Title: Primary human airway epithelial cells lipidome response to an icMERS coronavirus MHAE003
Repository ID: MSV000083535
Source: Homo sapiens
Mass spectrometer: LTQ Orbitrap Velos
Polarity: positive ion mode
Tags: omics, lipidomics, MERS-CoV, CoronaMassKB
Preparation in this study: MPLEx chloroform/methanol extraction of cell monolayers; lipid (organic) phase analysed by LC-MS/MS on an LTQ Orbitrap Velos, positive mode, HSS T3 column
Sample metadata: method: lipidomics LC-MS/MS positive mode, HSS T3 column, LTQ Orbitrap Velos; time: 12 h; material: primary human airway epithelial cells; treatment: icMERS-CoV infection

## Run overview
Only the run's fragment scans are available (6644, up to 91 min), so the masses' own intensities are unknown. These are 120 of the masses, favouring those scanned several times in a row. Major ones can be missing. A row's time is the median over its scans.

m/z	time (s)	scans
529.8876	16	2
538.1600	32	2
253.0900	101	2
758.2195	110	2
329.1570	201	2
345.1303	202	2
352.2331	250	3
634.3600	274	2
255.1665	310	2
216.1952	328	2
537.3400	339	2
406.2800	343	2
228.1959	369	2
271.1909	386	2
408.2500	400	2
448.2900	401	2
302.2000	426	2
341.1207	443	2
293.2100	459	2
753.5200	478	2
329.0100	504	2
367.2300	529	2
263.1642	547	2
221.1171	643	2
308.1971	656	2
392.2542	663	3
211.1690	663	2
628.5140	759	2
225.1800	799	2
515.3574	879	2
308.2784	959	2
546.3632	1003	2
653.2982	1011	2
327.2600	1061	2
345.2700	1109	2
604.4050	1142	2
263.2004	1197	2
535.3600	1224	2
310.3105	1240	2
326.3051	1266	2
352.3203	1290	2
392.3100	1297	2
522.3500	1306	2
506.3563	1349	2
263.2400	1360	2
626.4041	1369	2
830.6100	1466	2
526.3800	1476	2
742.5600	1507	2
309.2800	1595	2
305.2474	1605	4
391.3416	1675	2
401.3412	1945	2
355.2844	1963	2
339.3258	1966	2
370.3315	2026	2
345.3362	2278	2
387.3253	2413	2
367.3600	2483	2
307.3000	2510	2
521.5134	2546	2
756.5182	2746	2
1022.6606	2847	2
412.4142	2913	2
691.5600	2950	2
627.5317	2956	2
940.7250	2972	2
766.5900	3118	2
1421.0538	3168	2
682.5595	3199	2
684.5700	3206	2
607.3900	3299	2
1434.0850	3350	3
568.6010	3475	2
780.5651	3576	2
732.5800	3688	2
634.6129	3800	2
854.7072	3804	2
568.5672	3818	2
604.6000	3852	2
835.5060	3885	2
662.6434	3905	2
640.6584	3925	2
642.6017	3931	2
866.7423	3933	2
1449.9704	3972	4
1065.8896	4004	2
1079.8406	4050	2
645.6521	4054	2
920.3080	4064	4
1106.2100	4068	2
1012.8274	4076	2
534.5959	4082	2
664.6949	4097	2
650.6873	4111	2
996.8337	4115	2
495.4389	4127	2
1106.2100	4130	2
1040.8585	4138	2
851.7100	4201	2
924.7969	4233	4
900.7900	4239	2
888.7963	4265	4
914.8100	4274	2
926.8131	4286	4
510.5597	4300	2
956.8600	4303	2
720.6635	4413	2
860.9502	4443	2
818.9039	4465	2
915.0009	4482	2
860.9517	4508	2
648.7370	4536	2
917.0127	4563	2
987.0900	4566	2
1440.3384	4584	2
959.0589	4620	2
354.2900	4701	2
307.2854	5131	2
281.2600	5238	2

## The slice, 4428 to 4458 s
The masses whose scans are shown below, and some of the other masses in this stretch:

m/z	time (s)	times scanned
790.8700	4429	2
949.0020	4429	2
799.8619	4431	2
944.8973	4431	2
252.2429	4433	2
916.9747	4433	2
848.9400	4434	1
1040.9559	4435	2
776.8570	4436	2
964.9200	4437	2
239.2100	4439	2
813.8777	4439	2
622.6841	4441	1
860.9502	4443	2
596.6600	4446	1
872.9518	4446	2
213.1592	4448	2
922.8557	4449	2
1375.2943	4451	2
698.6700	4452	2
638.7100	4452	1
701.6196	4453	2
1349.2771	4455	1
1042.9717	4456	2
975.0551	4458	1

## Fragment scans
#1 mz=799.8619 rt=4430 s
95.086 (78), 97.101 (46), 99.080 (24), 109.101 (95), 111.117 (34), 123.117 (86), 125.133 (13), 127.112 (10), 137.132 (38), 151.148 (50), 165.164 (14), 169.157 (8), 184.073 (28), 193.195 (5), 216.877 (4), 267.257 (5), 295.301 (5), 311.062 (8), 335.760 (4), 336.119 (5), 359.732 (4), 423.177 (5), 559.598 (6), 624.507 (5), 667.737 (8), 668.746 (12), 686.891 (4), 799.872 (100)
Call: By mass alone: 165.164 C12H21+, 151.148 C11H19+, 137.132 C10H17+, 125.133 C9H17+, 123.117 C9H15+, 111.117 C8H15+, 109.101 C8H13+, 97.101 C7H13+, 95.086 C7H11+. No formula scored well. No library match.

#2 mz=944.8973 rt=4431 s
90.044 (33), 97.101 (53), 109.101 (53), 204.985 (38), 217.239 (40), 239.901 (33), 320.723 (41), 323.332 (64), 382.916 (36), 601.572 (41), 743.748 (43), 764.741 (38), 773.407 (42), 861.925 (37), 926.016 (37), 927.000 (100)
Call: Best ion formula, uncertain: C61H118NO5+.

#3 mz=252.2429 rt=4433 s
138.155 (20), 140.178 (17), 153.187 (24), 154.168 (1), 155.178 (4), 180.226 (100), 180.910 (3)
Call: Ion formula C15H30N3+; adduct and structure open. A better scan would help confirm this. Some main peaks are unassigned, so the spectrum may be mixed.

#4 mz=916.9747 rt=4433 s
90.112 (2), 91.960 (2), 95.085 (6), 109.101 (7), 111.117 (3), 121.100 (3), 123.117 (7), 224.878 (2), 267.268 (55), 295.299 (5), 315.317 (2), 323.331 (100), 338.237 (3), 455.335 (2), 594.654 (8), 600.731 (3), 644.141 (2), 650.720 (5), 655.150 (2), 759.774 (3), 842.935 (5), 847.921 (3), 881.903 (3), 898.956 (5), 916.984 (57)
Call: By mass alone: 123.117 C9H15+, 109.101 C8H13+, 95.085 C7H11+. No formula scored well. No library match.

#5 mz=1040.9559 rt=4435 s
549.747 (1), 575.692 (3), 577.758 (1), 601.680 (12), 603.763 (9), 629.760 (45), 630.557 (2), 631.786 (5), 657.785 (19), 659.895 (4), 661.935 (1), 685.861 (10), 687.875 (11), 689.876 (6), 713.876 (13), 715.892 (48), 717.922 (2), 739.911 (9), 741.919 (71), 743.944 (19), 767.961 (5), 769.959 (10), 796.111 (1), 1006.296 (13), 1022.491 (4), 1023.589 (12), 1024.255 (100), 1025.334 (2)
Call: Best ion formula, uncertain: C67H126NO6+.

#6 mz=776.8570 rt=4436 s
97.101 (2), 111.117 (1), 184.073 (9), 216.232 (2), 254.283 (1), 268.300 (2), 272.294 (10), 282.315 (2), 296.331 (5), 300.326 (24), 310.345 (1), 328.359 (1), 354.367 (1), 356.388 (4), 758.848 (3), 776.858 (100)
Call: Mass differences fit H2O to 758.848. By mass alone: 97.101 C7H13+. No formula scored well. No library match.

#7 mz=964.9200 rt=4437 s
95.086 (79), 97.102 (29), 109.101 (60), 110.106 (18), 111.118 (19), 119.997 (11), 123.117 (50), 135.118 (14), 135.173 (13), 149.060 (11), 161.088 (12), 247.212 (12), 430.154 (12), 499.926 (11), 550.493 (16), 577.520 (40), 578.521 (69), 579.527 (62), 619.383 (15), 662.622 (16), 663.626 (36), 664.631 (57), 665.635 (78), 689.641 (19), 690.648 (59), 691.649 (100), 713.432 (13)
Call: Best ion formula, uncertain: C61H120NO6+. The selected precursor is its M+2 isotope peak.

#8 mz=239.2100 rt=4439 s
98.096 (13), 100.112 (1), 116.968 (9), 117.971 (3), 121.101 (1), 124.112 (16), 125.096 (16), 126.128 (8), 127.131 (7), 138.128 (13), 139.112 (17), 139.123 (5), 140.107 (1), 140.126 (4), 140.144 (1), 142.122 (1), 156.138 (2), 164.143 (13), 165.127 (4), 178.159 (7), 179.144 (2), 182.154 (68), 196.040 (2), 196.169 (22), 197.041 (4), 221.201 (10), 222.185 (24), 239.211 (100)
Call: C14H27N2O+; most likely C14H26N2O as [M+H]+. No structure assigned.
Peaks:
239.211 C14H27N2O+ (precursor)
222.185 C14H24NO+
221.201 C14H25N2+
196.169 C12H22NO+
182.154 C11H20NO+
178.159 C12H20N+
165.127 C11H17O+
164.143 C11H18N+
139.123 C8H15N2+
139.112 C9H15O+
138.128 C9H16N+
126.128 C8H16N+
125.096 C8H13O+
124.112 C8H14N+
98.096 C6H12N+

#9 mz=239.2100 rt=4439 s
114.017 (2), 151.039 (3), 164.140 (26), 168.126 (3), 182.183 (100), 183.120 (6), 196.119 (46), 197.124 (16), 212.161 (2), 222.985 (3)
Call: Ion formula C14H27N2O+; adduct and structure open. A better scan would help confirm this. Some main peaks are unassigned, so the spectrum may be mixed.

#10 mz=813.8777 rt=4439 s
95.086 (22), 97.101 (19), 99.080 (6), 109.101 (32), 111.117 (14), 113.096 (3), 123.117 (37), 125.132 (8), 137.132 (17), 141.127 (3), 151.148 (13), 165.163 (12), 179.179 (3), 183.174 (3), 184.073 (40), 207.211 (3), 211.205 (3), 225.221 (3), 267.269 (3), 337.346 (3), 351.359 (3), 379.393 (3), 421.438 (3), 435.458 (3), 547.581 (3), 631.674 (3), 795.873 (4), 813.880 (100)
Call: By mass alone: 165.163 C12H21+, 151.148 C11H19+, 137.132 C10H17+, 125.132 C9H17+, 123.117 C9H15+, 111.117 C8H15+, 109.101 C8H13+, 97.101 C7H13+, 95.086 C7H11+. No formula scored well. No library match.

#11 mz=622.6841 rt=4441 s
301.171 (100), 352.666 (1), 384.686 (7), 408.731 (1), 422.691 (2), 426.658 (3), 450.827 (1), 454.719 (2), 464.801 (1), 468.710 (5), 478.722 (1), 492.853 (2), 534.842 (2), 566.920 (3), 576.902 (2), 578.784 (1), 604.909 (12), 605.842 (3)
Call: Likely inorganic or metal-containing ion.

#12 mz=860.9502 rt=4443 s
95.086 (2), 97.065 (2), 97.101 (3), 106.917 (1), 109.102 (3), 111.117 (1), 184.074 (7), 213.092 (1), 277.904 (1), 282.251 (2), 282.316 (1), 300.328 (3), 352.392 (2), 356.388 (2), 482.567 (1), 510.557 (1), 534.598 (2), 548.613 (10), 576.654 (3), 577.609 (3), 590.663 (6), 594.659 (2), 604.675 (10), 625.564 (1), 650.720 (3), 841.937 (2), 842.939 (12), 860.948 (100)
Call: Mass differences fit H2O to 842.939. By mass alone: 111.117 C8H15+, 109.102 C8H13+, 97.101 C7H13+, 95.086 C7H11+. No formula scored well. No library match.

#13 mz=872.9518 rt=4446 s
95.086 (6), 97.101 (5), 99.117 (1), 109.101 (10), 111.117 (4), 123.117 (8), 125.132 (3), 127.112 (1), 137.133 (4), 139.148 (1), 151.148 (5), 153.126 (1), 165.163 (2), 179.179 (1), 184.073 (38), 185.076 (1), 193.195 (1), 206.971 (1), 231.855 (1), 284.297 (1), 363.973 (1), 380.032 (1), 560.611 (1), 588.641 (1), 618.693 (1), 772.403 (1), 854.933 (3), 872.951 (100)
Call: By mass alone: 151.148 C11H19+, 137.133 C10H17+, 125.132 C9H17+, 123.117 C9H15+, 111.117 C8H15+, 109.101 C8H13+, 97.101 C7H13+, 95.086 C7H11+. No formula scored well. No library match.

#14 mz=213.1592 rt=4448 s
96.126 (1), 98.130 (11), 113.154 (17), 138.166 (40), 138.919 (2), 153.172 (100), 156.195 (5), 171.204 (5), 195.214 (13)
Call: Ion formula C11H21N2O2+; adduct and structure open. A better scan would help confirm this. Some main peaks are unassigned, so the spectrum may be mixed.

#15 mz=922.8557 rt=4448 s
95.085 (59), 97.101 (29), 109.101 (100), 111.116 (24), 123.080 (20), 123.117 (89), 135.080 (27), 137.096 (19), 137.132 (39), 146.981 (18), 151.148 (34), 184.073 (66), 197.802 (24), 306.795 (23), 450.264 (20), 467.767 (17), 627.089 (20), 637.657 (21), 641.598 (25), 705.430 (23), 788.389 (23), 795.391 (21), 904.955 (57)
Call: By mass alone: 151.148 C11H19+, 137.132 C10H17+, 123.117 C9H15+, 111.116 C8H15+, 109.101 C8H13+, 97.101 C7H13+, 95.085 C7H11+. No formula scored well. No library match.

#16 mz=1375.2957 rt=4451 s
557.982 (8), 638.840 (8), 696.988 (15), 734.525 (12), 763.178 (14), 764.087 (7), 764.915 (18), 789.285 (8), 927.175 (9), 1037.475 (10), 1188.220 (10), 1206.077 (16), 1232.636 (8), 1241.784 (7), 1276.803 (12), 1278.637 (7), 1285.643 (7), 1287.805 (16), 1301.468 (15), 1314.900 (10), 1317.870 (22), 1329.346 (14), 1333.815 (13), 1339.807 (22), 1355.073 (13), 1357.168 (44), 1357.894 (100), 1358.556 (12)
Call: Best ion formula, uncertain: C94H168NO4+. Another ion of the same compound would help confirm this.

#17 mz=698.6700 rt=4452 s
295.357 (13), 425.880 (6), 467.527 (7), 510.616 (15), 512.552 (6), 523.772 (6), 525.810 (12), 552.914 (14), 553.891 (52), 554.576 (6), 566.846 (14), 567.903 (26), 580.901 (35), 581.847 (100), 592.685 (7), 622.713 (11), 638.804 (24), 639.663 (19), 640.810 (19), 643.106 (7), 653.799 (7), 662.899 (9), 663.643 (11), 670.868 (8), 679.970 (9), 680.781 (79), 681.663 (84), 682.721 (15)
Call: Likely inorganic or metal-containing ion.

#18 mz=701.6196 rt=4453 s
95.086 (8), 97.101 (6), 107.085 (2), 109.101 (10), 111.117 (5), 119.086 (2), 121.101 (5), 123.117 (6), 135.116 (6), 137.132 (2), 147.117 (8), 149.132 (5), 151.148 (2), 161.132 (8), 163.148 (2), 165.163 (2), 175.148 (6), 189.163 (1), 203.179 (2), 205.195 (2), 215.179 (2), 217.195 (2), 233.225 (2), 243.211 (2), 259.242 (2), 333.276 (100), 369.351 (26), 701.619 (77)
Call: Tentatively the lipid CE 20:1 (C47H82O2, [M+Na]+).
Peaks:
701.619 C47H82NaO2+ (precursor)
333.276 C20H38NaO2+
175.148 C13H19+
161.132 C12H17+
149.132 C11H17+
147.117 C11H15+
135.116 C10H15+
123.117 C9H15+
121.101 C9H13+
111.117 C8H15+
109.101 C8H13+
97.101 C7H13+
95.086 C7H11+

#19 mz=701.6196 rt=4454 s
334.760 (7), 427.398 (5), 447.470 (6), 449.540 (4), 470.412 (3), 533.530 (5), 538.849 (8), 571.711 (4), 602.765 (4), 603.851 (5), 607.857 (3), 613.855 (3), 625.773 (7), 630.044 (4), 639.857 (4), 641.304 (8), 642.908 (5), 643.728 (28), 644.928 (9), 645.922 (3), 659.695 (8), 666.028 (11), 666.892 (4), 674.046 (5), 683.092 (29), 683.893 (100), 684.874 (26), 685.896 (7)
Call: Best ion formula, uncertain: C47H82NaO2+. Another ion of the same compound would help confirm this.

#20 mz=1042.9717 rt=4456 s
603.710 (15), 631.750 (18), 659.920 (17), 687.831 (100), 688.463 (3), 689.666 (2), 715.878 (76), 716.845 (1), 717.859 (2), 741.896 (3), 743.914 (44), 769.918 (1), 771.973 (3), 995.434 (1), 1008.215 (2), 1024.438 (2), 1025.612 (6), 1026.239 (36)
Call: Ion formula C67H128NO6+; adduct and structure open. A better scan would help confirm this.

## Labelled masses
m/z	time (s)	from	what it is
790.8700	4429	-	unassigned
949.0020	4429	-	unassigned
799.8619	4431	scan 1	unassigned
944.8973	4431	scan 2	tentatively C61H118NO5+
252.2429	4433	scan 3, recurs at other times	probably C15H30N3+ (the spectrum may be mixed) (perhaps background, or a peak's tail)
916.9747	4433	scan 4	unassigned
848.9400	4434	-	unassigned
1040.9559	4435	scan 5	tentatively C67H126NO6+
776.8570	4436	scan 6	unassigned
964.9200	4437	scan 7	perhaps an isotope peak of C61H120NO6+
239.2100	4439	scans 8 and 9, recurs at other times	probably C14H26N2O [M+H]+ (perhaps background, or a peak's tail)
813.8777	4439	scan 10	unassigned
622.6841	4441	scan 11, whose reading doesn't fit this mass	unassigned
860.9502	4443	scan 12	unassigned
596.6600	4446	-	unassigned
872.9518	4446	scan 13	unassigned
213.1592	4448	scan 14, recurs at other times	probably C11H21N2O2+ (the spectrum may be mixed) (perhaps background, or a peak's tail)
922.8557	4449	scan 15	unassigned
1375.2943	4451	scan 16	tentatively C94H168NO4+
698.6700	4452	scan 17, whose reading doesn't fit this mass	unassigned
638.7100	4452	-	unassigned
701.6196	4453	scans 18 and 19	tentatively CE 20:1, C47H82O2 [M+Na]+
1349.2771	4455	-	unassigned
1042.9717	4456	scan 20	probably C67H128NO6+
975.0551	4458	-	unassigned